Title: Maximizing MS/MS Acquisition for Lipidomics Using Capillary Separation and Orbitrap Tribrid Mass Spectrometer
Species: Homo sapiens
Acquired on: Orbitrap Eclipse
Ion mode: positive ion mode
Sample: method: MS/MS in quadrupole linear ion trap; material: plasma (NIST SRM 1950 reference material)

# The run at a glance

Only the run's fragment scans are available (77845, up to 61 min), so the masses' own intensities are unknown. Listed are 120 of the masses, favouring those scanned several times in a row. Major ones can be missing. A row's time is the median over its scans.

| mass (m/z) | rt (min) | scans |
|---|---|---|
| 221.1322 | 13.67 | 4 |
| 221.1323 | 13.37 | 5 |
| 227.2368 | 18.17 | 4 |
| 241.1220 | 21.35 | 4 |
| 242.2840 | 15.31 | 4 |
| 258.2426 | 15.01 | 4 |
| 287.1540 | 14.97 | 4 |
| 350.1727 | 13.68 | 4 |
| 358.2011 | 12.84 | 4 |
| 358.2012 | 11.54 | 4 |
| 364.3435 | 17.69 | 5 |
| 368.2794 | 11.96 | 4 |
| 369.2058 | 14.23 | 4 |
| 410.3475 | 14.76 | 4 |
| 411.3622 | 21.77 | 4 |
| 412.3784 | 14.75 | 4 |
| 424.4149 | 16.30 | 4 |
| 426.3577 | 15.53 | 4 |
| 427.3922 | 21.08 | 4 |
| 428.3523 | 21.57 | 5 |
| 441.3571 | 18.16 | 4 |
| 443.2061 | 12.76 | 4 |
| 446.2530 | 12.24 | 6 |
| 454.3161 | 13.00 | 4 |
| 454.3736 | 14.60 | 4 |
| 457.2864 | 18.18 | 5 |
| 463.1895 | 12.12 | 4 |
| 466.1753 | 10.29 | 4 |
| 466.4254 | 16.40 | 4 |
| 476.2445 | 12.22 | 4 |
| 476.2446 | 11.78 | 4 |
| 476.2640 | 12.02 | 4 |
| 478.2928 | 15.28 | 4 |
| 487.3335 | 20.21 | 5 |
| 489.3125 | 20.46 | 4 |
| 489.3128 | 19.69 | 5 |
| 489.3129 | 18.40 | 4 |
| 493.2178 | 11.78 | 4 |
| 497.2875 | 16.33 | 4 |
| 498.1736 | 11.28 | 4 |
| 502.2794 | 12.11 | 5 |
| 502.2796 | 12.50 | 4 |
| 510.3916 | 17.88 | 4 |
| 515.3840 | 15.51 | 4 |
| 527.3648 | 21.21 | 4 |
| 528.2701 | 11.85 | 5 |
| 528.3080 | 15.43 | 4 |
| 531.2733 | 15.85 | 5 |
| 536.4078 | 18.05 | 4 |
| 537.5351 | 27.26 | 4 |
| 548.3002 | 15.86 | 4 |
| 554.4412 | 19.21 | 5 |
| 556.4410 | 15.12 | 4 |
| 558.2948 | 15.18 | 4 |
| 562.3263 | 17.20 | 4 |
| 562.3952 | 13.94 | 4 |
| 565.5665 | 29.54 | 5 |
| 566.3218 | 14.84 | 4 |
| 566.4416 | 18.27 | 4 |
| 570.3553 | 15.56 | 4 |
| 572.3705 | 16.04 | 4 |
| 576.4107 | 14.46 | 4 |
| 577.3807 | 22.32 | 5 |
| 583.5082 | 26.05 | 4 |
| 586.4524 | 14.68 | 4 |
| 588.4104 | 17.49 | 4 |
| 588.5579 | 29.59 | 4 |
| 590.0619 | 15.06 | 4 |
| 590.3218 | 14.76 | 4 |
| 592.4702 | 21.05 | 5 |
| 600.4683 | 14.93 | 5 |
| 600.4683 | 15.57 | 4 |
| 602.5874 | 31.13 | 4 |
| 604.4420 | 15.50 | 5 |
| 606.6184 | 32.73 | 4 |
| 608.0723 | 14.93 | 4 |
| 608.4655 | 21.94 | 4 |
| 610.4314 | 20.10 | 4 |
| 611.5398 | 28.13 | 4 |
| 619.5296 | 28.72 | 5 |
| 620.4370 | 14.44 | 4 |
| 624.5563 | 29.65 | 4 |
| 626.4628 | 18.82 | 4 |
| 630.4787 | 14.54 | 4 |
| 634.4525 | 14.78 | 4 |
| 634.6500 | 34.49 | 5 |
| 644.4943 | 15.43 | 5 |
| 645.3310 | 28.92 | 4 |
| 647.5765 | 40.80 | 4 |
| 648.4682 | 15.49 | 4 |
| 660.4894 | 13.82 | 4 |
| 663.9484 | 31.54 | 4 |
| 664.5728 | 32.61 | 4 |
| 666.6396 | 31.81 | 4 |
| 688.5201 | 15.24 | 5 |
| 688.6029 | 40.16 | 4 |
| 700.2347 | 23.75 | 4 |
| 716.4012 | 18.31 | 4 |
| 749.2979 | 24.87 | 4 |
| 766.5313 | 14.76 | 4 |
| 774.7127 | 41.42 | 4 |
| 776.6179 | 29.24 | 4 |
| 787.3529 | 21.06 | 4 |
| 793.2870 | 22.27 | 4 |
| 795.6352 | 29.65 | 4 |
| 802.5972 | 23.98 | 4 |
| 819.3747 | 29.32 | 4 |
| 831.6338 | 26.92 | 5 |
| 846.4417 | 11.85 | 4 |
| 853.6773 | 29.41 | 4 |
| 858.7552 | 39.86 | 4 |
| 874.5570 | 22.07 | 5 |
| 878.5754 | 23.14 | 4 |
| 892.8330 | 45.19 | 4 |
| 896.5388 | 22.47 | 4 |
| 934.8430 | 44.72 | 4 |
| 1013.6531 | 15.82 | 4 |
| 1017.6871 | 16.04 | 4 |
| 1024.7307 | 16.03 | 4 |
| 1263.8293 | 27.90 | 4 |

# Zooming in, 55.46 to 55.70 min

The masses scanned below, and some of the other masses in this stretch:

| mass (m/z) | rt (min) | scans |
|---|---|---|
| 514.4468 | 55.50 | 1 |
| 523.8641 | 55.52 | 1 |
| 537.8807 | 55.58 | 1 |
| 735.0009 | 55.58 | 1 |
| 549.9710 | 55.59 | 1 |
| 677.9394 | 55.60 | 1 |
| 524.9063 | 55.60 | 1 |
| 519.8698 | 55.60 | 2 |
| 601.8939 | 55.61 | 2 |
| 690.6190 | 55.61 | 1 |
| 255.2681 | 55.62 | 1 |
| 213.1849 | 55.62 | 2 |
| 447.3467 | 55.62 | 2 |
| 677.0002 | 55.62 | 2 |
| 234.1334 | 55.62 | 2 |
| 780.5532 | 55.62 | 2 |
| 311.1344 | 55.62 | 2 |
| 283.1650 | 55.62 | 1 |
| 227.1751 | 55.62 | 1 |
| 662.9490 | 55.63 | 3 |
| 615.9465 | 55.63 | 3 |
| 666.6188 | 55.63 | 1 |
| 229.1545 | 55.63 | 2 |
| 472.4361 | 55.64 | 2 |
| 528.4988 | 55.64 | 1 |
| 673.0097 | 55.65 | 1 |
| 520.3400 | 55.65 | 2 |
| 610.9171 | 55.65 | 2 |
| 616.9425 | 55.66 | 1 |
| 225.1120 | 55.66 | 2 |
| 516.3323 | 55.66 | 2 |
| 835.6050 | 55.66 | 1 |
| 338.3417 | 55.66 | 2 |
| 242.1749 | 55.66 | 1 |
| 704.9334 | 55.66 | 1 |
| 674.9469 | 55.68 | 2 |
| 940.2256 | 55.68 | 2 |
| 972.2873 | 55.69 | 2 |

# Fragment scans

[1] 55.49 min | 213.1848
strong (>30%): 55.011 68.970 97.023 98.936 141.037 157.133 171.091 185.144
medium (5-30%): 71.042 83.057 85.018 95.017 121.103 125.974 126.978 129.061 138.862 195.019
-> Ion formula probably C13H25O2+. Some main peaks are unassigned, so the spectrum may be mixed.

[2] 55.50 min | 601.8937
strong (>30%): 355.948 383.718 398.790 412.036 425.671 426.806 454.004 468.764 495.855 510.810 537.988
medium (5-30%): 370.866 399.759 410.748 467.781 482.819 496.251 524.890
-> Reads as inorganic or metal-containing ion. Confidence 0.65.

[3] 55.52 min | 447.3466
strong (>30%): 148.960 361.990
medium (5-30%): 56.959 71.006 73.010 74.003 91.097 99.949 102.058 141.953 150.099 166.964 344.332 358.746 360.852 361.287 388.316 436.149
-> Ion formula probably C28H47O4+. Some main peaks are unassigned, so the spectrum may be mixed.

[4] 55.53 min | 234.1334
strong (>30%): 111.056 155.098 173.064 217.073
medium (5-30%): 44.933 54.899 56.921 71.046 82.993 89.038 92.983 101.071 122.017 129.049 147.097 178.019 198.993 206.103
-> Formula: undetermined. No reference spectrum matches.

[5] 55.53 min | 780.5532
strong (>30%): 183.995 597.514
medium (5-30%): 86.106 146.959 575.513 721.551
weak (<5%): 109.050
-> A weak lead: PC 36:5, C44H78NO8P, [M+H]+. Confidence 0.64.

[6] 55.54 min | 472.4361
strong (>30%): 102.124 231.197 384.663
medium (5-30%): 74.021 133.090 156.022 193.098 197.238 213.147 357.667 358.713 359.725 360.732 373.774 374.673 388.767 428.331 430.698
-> Ion formula probably C28H58NO4+. Some main peaks are unassigned, so the spectrum may be mixed.

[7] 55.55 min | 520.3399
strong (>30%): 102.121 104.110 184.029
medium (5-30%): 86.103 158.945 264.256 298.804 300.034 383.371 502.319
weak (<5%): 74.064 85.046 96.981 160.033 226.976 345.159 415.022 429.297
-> Ion formula probably C26H51NO7P+. Some main peaks are unassigned, so the spectrum may be mixed.

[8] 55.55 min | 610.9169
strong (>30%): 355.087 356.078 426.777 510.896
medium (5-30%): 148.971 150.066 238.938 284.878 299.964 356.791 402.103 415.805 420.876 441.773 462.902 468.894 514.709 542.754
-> Reads as inorganic or metal-containing ion. Confidence 0.65.

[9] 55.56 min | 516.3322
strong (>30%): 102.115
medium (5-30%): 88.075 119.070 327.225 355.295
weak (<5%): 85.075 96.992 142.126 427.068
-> Formula: undetermined. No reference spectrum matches.

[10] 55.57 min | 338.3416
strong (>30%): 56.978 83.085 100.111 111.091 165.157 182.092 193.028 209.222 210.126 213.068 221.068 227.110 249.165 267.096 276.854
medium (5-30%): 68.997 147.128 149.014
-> Formula: undetermined. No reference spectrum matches.

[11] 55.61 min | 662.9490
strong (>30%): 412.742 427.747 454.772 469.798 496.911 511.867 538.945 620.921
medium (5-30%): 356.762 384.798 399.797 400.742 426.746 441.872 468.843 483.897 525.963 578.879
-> Reads as inorganic or metal-containing ion. Confidence 0.65.

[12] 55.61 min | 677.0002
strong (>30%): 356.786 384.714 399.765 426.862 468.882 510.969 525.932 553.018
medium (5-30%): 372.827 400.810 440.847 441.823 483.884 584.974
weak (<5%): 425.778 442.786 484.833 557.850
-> Reads as inorganic or metal-containing ion. Confidence 0.65.

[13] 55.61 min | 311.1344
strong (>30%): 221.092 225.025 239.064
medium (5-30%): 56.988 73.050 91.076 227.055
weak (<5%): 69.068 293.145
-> Reads as siloxane background ion. A better scan would help confirm this. Confidence 0.93.

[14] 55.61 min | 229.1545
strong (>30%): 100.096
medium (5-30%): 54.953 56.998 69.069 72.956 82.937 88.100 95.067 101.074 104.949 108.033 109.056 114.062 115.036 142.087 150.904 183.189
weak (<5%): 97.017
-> Ion formula probably C11H21N2O3+. A better scan would help confirm this.

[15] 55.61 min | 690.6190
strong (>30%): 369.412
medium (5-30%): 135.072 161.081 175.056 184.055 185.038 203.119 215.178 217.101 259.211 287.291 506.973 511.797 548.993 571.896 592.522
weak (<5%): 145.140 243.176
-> Ion formula probably C47H80NO2+. A better scan would help confirm this.

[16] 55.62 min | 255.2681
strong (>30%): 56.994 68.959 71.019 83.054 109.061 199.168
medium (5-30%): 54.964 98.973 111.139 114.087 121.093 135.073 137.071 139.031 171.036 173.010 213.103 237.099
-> Formula: undetermined. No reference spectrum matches.

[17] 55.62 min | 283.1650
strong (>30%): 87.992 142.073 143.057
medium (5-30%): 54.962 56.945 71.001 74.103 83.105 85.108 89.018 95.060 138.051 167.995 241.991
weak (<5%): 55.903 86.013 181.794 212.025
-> Ion formula probably C14H23N2O4+. A better scan would help confirm this. Confidence 0.73.
Structure candidates for C7H11NO2 [2M+H]+, most likely first:
- 1-morpholin-4-ylprop-2-en-1-one, C=CC(=O)N1CCOCC1 0.24
- other 0.76

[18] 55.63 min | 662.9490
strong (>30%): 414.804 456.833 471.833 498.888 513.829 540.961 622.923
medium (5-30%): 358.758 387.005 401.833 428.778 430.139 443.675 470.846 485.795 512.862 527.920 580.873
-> Reads as inorganic or metal-containing ion. Confidence 0.65.

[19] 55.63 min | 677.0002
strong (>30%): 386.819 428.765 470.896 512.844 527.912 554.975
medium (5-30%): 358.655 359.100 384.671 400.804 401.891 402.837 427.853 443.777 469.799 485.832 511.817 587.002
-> Reads as inorganic or metal-containing ion. Confidence 0.65.

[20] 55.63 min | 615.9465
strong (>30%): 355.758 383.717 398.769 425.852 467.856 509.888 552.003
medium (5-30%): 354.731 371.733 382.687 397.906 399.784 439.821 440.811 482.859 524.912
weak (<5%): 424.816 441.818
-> Reads as inorganic or metal-containing ion. Confidence 0.65.

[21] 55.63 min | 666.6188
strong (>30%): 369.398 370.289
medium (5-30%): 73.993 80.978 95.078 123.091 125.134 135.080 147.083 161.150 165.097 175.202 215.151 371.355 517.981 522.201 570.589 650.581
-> The ion is C45H80NO2+. A better scan would help confirm this.

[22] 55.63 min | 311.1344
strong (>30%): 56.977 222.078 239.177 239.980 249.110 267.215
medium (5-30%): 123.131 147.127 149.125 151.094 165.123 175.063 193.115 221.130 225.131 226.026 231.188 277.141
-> Reads as siloxane background ion. A better scan would help confirm this. Confidence 0.93.

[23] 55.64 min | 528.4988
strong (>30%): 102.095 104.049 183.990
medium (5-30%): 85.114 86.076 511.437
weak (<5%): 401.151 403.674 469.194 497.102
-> Ion formula probably C32H66NO4+. Some main peaks are unassigned, so the spectrum may be mixed.

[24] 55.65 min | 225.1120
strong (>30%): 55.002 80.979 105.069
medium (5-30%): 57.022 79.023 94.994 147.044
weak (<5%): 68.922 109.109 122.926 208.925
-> The ion is C12H17O4+. A better scan would help confirm this.

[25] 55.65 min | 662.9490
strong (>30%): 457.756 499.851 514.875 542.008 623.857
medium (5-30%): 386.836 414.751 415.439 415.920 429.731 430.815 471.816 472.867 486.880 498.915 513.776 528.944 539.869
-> Reads as inorganic or metal-containing ion. Confidence 0.65.

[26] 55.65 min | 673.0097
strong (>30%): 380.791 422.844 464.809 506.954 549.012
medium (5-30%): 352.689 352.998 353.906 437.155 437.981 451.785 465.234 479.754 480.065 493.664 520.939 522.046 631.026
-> Reads as inorganic or metal-containing ion. Confidence 0.65.

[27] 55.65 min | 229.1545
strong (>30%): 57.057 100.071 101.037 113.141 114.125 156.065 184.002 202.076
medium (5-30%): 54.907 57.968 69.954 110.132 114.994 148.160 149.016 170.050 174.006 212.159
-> Ion formula probably C11H21N2O3+. A better scan would help confirm this. Some main peaks are unassigned, so the spectrum may be mixed.

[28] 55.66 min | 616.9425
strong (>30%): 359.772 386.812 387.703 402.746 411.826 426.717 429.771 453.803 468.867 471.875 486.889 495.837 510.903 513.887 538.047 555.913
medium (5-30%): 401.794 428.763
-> Reads as inorganic or metal-containing ion. Confidence 0.65.

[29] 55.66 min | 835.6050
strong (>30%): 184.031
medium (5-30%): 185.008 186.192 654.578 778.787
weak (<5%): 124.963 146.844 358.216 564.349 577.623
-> A weak lead: PC 40:6, C48H84NO8P, [M+H]+. What was isolated is the M+1 isotope of that ion. Confidence 0.55.

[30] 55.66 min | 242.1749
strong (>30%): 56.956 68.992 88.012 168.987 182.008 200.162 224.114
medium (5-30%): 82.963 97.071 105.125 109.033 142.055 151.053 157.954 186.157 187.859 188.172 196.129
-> Ion formula probably C13H24NO3+. Some main peaks are unassigned, so the spectrum may be mixed.

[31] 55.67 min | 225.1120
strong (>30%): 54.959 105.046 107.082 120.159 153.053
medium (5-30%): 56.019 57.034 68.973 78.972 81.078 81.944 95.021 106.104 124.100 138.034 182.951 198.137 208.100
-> The ion is C12H17O4+. A better scan would help confirm this. Some main peaks are unassigned, so the spectrum may be mixed.

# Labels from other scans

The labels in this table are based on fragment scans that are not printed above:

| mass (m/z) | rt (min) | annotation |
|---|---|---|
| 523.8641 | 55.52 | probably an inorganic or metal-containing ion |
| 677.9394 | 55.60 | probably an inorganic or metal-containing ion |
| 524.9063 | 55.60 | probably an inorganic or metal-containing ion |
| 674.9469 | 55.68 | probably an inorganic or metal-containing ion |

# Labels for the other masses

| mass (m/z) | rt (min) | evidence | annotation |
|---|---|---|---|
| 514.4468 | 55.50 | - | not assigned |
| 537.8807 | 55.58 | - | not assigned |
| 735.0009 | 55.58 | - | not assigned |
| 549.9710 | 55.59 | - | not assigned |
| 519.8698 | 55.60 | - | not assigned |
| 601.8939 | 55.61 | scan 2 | probably an inorganic or metal-containing ion |
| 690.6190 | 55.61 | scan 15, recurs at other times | tentatively C47H80NO2+ (perhaps background, or a peak's tail) |
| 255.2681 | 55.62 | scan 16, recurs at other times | not assigned (perhaps background, or a peak's tail) |
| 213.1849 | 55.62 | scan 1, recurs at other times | tentatively C13H25O2+ (the spectrum may be mixed) (perhaps background, or a peak's tail) |
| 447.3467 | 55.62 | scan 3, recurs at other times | tentatively C28H47O4+ (the spectrum may be mixed) (perhaps background, or a peak's tail) |
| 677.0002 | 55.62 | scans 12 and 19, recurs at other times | probably an inorganic or metal-containing ion (perhaps background, or a peak's tail) |
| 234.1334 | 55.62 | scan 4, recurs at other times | not assigned (perhaps background, or a peak's tail) |
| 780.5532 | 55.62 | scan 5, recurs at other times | tentatively PC 36:5, C44H78NO8P [M+H]+ (perhaps background, or a peak's tail) |
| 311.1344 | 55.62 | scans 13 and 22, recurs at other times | probably a siloxane background ion (perhaps background, or a peak's tail) |
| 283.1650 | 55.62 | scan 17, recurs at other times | tentatively C14H23N2O4+ (perhaps background, or a peak's tail) |
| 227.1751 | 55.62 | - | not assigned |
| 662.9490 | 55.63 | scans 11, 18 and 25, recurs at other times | probably an inorganic or metal-containing ion (perhaps background, or a peak's tail) |
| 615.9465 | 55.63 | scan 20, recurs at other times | probably an inorganic or metal-containing ion (perhaps background, or a peak's tail) |
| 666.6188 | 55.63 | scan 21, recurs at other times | probably C45H80NO2+ (perhaps background, or a peak's tail) |
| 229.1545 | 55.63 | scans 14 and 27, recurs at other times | tentatively C11H21N2O3+ (perhaps background, or a peak's tail) |
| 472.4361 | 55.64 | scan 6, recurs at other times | tentatively C28H58NO4+ (the spectrum may be mixed) (perhaps background, or a peak's tail) |
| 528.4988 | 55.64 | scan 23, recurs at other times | tentatively C32H66NO4+ (the spectrum may be mixed) (perhaps background, or a peak's tail) |
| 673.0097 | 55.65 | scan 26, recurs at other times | probably an inorganic or metal-containing ion (perhaps background, or a peak's tail) |
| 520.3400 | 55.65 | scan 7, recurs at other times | tentatively C26H51NO7P+ (the spectrum may be mixed) (perhaps background, or a peak's tail) |
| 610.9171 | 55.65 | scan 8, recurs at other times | probably an inorganic or metal-containing ion (perhaps background, or a peak's tail) |
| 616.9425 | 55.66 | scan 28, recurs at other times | probably an inorganic or metal-containing ion (perhaps background, or a peak's tail) |
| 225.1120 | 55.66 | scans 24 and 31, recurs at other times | probably C12H17O4+ (perhaps background, or a peak's tail) |
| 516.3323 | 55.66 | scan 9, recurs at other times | not assigned (perhaps background, or a peak's tail) |
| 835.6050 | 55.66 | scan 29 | perhaps an isotope peak of C48H85NO8P+ |
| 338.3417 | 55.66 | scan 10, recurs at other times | not assigned (perhaps background, or a peak's tail) |
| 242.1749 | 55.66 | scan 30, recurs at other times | tentatively C13H24NO3+ (the spectrum may be mixed) (perhaps background, or a peak's tail) |
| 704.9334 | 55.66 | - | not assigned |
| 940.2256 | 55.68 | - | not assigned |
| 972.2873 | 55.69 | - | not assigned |